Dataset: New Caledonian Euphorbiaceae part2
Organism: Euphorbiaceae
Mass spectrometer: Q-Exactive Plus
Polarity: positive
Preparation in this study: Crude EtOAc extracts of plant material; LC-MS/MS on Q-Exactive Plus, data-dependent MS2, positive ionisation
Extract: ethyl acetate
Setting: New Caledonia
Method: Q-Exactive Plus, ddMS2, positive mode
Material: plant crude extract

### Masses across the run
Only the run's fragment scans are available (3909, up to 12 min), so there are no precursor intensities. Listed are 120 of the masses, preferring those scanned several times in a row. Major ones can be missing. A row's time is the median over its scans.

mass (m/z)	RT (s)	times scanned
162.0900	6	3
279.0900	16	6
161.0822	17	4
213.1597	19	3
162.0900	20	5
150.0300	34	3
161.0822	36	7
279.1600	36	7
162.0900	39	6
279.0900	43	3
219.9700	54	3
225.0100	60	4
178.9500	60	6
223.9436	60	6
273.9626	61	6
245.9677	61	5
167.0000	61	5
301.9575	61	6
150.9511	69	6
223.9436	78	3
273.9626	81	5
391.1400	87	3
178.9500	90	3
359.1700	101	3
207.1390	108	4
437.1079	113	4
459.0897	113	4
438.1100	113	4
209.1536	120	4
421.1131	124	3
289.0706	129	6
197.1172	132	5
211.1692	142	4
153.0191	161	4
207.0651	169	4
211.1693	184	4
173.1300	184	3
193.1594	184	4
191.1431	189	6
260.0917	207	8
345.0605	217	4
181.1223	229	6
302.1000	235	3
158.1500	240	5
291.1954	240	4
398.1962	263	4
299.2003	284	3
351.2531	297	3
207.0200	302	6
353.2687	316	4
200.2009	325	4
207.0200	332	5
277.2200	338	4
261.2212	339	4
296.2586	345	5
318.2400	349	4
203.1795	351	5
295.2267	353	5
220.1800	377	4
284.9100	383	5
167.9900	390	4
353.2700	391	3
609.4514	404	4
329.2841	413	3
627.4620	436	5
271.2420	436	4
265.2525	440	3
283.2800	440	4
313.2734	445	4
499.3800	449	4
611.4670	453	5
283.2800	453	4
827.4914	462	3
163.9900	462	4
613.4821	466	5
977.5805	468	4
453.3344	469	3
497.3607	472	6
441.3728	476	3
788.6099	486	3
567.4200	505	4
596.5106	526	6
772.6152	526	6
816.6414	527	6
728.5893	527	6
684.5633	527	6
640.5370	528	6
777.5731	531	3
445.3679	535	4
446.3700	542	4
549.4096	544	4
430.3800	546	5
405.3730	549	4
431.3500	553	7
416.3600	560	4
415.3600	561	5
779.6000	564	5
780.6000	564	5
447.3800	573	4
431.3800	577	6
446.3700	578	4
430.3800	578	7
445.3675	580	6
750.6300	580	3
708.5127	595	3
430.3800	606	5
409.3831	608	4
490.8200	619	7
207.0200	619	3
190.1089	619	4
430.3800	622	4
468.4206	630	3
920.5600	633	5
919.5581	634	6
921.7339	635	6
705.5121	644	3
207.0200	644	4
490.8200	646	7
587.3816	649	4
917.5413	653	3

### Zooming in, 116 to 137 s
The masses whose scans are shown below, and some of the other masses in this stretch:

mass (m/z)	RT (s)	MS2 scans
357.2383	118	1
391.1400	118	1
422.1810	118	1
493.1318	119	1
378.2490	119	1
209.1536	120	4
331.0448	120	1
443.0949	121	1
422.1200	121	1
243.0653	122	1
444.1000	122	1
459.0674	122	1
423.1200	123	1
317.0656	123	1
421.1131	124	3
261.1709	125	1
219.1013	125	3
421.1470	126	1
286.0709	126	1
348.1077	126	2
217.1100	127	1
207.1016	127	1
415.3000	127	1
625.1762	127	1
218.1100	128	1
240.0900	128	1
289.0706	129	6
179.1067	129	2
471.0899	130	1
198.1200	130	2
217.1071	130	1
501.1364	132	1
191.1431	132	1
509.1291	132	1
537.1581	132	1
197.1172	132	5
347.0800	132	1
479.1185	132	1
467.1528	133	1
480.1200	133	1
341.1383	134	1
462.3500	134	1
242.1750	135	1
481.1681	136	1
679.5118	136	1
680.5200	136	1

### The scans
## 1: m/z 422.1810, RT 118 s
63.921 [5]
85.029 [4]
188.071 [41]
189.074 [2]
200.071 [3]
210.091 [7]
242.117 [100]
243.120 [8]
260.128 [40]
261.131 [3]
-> No confident formula. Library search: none.

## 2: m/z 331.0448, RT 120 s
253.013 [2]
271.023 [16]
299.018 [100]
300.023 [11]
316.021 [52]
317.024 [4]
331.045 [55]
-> No confident formula. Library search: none.

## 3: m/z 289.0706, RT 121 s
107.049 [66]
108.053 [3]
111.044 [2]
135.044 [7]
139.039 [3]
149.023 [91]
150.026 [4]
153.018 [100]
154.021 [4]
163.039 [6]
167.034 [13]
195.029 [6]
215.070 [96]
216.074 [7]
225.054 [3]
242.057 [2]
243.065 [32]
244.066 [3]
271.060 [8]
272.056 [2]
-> Neutral formula C15H12O6 ([M+H]+); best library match Dihydrokaempferol, SMILES OC1C(=O)c2c(O)cc(O)cc2OC1c1ccc(O)cc1. Isomers are not excluded.
Peak assignments:
271.060 C15H11O5+ (H2O lost)
243.065 C14H11O4+ (CH2O2 lost)
225.054 C14H9O3+ (CH2O2 + H2O lost)
215.070 C13H11O3+ (C2H2O3 lost)
195.029 C9H7O5+ (piece *C1Oc2cc(O)cc(O)c2C(=O)C1O)
167.034 C8H7O4+
163.039 C9H7O3+
153.018 C7H5O4+
149.023 C8H5O3+
139.039 C7H7O3+
135.044 C8H7O2+
111.044 C6H7O2+
107.049 C7H7O+

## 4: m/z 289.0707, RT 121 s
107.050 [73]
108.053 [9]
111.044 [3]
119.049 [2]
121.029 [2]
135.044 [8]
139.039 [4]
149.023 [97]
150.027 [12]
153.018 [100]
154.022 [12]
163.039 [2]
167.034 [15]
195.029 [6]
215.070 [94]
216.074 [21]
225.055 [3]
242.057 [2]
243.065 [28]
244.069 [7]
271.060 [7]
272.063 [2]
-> Putatively Dihydrokaempferol (C15H12O6, [M+H]+): C1(O)C(=O)c2c(O)cc(O)cc2OC1c1ccc(O)cc1.
Peak assignments:
271.060 C15H11O5+ (H2O lost)
243.065 C14H11O4+ (CH2O2 lost)
225.055 C14H9O3+ (CH2O2 + H2O lost)
215.070 C13H11O3+ (C2H2O3 lost)
195.029 C9H7O5+ (piece *C1Oc2cc(O)cc(O)c2C(=O)C1O)
167.034 C8H7O4+
163.039 C9H7O3+
153.018 C7H5O4+
149.023 C8H5O3+
139.039 C7H7O3+
135.044 C8H7O2+
121.029 C7H5O2+
119.049 C8H7O+
111.044 C6H7O2+
107.050 C7H7O+

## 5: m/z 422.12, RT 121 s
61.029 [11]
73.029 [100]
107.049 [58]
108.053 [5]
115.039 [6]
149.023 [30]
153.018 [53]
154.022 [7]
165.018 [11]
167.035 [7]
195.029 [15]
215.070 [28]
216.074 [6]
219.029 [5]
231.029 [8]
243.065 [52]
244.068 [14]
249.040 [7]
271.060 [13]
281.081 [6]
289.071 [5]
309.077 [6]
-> Small ions: 165.018 C8H5O4+, 115.039 C5H7O3+, 107.049 C7H7O+, 73.029 C3H5O2+. No confident formula. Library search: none.

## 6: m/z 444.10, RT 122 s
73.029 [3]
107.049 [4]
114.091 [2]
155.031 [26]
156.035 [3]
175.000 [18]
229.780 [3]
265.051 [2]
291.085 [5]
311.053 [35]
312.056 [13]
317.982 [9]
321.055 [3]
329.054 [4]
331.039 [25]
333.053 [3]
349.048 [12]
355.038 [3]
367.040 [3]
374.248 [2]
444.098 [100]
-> Ion formula probably C20H20NaO10+. What was isolated is the M+1 isotope of that ion. Confidence 0.66.

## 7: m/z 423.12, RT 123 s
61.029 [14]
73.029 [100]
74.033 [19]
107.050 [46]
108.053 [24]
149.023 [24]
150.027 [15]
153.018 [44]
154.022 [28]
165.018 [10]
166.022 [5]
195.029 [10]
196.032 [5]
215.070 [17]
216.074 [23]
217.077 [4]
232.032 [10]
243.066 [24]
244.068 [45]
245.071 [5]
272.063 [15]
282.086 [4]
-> Small ions: 165.018 C8H5O4+, 149.023 C8H5O3+, 107.050 C7H7O+. No confident formula. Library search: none.

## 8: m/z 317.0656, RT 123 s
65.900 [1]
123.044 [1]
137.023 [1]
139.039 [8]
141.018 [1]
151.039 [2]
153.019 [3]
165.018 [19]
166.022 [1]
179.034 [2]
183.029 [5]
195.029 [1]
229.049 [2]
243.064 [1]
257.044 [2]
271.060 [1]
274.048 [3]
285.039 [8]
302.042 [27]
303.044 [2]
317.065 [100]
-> Formula C16H12O7, ion [M+H]+. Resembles Tamarixetin (COc1ccc(-c2oc3cc(O)cc(O)c3c(=O)c2O)cc1O) but not peak for peak; possibly an isomer.
Peak assignments:
317.065 precursor
302.042 C15H10O7+•
285.039 C15H9O6+ (CH4O lost)
274.048 C14H10O6+•
271.060 C15H11O5+ (CH2O2 lost)
229.049 C13H9O4+ (C3H4O3 lost)
165.018 C8H5O4+
153.019 C7H5O4+
151.039 C8H7O3+
139.039 C7H7O3+

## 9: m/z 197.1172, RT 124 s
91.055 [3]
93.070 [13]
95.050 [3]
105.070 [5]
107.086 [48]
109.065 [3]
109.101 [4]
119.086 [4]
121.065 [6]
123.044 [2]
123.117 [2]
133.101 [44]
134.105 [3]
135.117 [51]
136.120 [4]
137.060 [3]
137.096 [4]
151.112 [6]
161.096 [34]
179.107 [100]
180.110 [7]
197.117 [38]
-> C11H16O3, seen as [M+H]+. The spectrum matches Loliolide, CC1(C)CC(O)CC2(C)OC(=O)C=C12 (MSI level 2). Stereochemistry is not determined.
Peak assignments:
197.117 precursor
179.107 C11H15O2+ (H2O lost)
161.096 C11H13O+ (2 H2O lost)
151.112 C10H15O+ (CH2O2 lost)
137.096 C9H13O+ (C2H4O2 lost)
137.060 C8H9O2+ (C3H8O lost)
135.117 C10H15+ (CH2O3 lost)
133.101 C10H13+ (CH2O2 + H2O lost)
123.117 C9H15+ (C2H2O3 lost)
123.044 C7H7O2+ (C4H10O lost)
121.065 C8H9O+ (C3H8O2 lost)
119.086 C9H11+ (C2H6O3 lost)
109.101 C8H13+ (C3H4O3 lost)
109.065 C7H9O+ (C4H8O2 lost)
107.086 C8H11+ (C3H6O3 lost)
105.070 C8H9+ (C3H8O3 lost)
95.050 C6H7O+
93.070 C7H9+
91.055 C7H7+

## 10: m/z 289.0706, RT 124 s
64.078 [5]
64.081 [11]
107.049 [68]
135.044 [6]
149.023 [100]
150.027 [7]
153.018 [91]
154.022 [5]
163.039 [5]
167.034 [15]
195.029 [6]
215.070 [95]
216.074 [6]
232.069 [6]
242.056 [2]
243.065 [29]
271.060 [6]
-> Level 2: Dihydrokaempferol | C15H12O6 | [M+H]+ | O=C1c2c(O)cc(O)cc2OC(c2ccc(O)cc2)C1O Stereochemistry is not determined.
Peak assignments:
271.060 C15H11O5+ (H2O lost)
243.065 C14H11O4+ (CH2O2 lost)
215.070 C13H11O3+ (C2H2O3 lost)
195.029 C9H7O5+ (piece *C1Oc2cc(O)cc(O)c2C(=O)C1O)
167.034 C8H7O4+
163.039 C9H7O3+
153.018 C7H5O4+
149.023 C8H5O3+
135.044 C8H7O2+
107.049 C7H7O+

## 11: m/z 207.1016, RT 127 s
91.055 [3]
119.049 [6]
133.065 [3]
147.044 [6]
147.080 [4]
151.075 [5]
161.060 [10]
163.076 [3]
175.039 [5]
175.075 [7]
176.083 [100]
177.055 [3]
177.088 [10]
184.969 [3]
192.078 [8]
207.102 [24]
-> No confident formula. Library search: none.

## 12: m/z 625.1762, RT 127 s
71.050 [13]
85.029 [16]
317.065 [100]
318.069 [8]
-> Neutral formula C28H32O16 ([M+H]+); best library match isorhamnetin-3-O-rutinoside, SMILES COc1cc(-c2oc3cc(O)cc(O)c3c(=O)c2OC2OC(COC3OC(C)C(O)C(O)C3O)C(O)C(O)C2O)ccc1O. Regioisomers cannot be ruled out by MS2.
Peak assignments:
317.065 C16H13O7+
85.029 C4H5O2+
71.050 C4H7O+

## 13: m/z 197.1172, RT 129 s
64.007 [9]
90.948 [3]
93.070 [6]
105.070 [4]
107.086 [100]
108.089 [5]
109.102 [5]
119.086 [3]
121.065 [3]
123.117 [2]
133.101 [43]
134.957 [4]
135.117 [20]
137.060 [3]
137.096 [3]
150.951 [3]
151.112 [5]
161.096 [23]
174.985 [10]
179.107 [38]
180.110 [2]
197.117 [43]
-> Formula C11H16O3, ion [M+H]+. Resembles Loliolide (CC1(C)CC(O)CC2(C)OC(=O)C=C12) but not peak for peak; possibly an isomer.
Peak assignments:
197.117 precursor
179.107 C11H15O2+ (H2O lost)
161.096 C11H13O+ (2 H2O lost)
151.112 C10H15O+ (CH2O2 lost)
137.096 C9H13O+ (C2H4O2 lost)
137.060 C8H9O2+ (C3H8O lost)
135.117 C10H15+ (CH2O3 lost)
133.101 C10H13+ (CH2O2 + H2O lost)
123.117 C9H15+ (C2H2O3 lost)
121.065 C8H9O+ (C3H8O2 lost)
119.086 C9H11+ (C2H6O3 lost)
109.102 C8H13+ (C3H4O3 lost)
107.086 C8H11+ (C3H6O3 lost)
105.070 C8H9+ (C3H8O3 lost)
93.070 C7H9+

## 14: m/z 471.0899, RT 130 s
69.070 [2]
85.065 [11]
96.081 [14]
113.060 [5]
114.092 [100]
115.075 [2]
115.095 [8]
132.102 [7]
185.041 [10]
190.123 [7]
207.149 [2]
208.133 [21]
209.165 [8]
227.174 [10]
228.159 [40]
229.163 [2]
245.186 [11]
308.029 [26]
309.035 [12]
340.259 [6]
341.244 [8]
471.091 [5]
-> Small ions: 132.102 C6H14NO2+, 114.092 C6H12NO+, 113.060 C6H9O2+, 96.081 C6H10N+, 85.065 C5H9O+. No confident formula. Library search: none.

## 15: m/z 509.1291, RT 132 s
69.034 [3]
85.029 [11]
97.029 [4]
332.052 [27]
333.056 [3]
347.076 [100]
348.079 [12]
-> C23H24O13, seen as [M+H]+. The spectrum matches Syringetin-3-O-glucoside, COc1cc(-c2oc3cc(O)cc(O)c3c(=O)c2OC2OC(CO)C(O)C(O)C2O)cc(OC)c1O (MSI level 2). Regioisomers cannot be ruled out by MS2.
Peak assignments:
347.076 C17H15O8+
332.052 C16H12O8+•
97.029 C5H5O2+
85.029 C4H5O2+
69.034 C4H5O+

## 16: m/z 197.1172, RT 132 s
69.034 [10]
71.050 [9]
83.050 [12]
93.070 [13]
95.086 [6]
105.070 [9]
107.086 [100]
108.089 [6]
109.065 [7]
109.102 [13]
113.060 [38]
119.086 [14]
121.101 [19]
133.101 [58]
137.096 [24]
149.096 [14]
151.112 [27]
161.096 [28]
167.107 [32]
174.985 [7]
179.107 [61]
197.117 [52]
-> [M+H]+ of C11H16O3. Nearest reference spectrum Loliolide, CC1(C)CC(O)CC2(C)OC(=O)C=C12; the fit is partial, so an isomer is as likely.
Peak assignments:
197.117 precursor
179.107 C11H15O2+ (H2O lost)
161.096 C11H13O+ (2 H2O lost)
151.112 C10H15O+ (CH2O2 lost)
137.096 C9H13O+ (C2H4O2 lost)
133.101 C10H13+ (CH2O2 + H2O lost)
119.086 C9H11+ (C2H6O3 lost)
113.060 C6H9O2+ (C5H8O lost)
109.102 C8H13+ (C3H4O3 lost)
109.065 C7H9O+ (C4H8O2 lost)
107.086 C8H11+ (C3H6O3 lost)
105.070 C8H9+ (C3H8O3 lost)
95.086 C7H11+
93.070 C7H9+
83.050 C5H7O+

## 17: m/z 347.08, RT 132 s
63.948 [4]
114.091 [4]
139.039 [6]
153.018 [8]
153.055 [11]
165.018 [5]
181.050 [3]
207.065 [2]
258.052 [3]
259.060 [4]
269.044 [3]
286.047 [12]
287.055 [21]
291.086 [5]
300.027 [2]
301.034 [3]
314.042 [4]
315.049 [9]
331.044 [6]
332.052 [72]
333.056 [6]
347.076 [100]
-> Likely calcium adduct ion: CaC16H19O6+. Confidence 0.82.

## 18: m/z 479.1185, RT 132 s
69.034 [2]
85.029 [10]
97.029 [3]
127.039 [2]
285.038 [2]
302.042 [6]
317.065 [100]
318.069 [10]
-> [M+H]+ of Isorhamnetin-3-O-glucoside (C22H22O12); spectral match. COc1cc(-c2oc3cc(O)cc(O)c3c(=O)c2OC2OC(CO)C(O)C(O)C2O)ccc1O Stereochemistry is not determined.
Peak assignments:
317.065 C16H13O7+
127.039 C6H7O3+
97.029 C5H5O2+
85.029 C4H5O2+
69.034 C4H5O+

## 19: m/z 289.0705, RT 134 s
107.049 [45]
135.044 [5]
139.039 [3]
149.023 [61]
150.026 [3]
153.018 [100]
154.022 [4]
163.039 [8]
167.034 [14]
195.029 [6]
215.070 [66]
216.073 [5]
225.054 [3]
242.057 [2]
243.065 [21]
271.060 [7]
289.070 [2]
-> Level 2: Dihydrokaempferol | C15H12O6 | [M+H]+ | O=C1c2c(O)cc(O)cc2OC(c2ccc(O)cc2)C1O.
Peak assignments:
289.070 precursor
271.060 C15H11O5+ (H2O lost)
243.065 C14H11O4+ (CH2O2 lost)
225.054 C14H9O3+ (CH2O2 + H2O lost)
215.070 C13H11O3+ (C2H2O3 lost)
195.029 C9H7O5+ (piece *C1Oc2cc(O)cc(O)c2C(=O)C1O)
167.034 C8H7O4+
163.039 C9H7O3+
153.018 C7H5O4+
149.023 C8H5O3+
139.039 C7H7O3+
135.044 C8H7O2+
107.049 C7H7O+

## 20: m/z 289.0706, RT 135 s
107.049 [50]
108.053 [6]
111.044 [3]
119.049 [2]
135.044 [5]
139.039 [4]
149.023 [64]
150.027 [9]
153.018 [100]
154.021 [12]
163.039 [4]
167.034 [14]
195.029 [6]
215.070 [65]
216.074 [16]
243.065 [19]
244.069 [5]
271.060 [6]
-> Level 2: Dihydrokaempferol | C15H12O6 | [M+H]+ | O=C1c2c(O)cc(O)cc2OC(c2ccc(O)cc2)C1O No standard was run, so an isomer is possible.
Peak assignments:
271.060 C15H11O5+ (H2O lost)
243.065 C14H11O4+ (CH2O2 lost)
215.070 C13H11O3+ (C2H2O3 lost)
195.029 C9H7O5+ (piece *C1Oc2cc(O)cc(O)c2C(=O)C1O)
167.034 C8H7O4+
163.039 C9H7O3+
153.018 C7H5O4+
149.023 C8H5O3+
139.039 C7H7O3+
135.044 C8H7O2+
119.049 C8H7O+
111.044 C6H7O2+
107.049 C7H7O+

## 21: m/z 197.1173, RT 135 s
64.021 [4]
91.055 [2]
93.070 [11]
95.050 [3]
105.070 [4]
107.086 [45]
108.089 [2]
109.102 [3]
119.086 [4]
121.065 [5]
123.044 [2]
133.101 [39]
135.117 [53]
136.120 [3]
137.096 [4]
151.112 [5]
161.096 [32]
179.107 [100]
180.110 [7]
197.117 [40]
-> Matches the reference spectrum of Loliolide. Formula C11H16O3, ion [M+H]+, structure CC1(C)CC(O)CC2(C)OC(=O)C=C12.
Peak assignments:
197.117 precursor
179.107 C11H15O2+ (H2O lost)
161.096 C11H13O+ (2 H2O lost)
151.112 C10H15O+ (CH2O2 lost)
137.096 C9H13O+ (C2H4O2 lost)
135.117 C10H15+ (CH2O3 lost)
133.101 C10H13+ (CH2O2 + H2O lost)
123.044 C7H7O2+ (C4H10O lost)
121.065 C8H9O+ (C3H8O2 lost)
119.086 C9H11+ (C2H6O3 lost)
109.102 C8H13+ (C3H4O3 lost)
107.086 C8H11+ (C3H6O3 lost)
105.070 C8H9+ (C3H8O3 lost)
95.050 C6H7O+
93.070 C7H9+
91.055 C7H7+

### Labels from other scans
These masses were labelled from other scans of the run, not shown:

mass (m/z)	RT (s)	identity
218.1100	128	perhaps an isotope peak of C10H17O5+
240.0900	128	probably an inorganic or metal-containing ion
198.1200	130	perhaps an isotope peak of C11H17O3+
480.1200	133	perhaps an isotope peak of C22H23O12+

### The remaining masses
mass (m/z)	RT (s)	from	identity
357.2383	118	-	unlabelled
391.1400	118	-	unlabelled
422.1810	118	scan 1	unlabelled
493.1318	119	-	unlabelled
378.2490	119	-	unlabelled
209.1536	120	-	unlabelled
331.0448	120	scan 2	unlabelled
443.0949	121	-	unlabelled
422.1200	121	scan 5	unlabelled
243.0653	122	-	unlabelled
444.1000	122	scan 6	perhaps an isotope peak of C20H20NaO10+
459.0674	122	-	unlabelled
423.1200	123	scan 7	unlabelled
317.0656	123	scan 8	tentatively Tamarixetin or an isomer, C16H12O7 [M+H]+
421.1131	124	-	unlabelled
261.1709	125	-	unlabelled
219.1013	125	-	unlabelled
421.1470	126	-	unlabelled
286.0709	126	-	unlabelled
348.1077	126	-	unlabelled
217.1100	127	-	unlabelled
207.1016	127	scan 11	unlabelled
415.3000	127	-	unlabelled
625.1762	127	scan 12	putatively isorhamnetin-3-O-rutinoside or an isomer, C28H32O16 [M+H]+
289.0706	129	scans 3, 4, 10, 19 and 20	putatively Dihydrokaempferol, C15H12O6 [M+H]+
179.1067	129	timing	probably [M+H-H2O]+ of the molecule that gives 197.1172 (putatively Loliolide)
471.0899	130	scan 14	unlabelled
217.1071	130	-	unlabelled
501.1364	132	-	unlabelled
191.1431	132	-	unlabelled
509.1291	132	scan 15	putatively Syringetin-3-O-glucoside or an isomer, C23H24O13 [M+H]+
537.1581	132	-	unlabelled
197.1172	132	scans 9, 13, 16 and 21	putatively Loliolide, C11H16O3 [M+H]+
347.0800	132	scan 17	probably a calcium adduct ion
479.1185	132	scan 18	putatively Isorhamnetin-3-O-glucoside or an isomer, C22H22O12 [M+H]+
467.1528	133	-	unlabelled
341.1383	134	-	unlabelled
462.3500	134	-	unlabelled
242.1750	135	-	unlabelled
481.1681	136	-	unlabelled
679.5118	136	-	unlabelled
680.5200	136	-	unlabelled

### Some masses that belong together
- At 132 s, 2 masses probably come from one molecule, putatively Loliolide (C11H16O3): 197.1172 [M+H]+ and 179.1067 [M+H-H2O]+.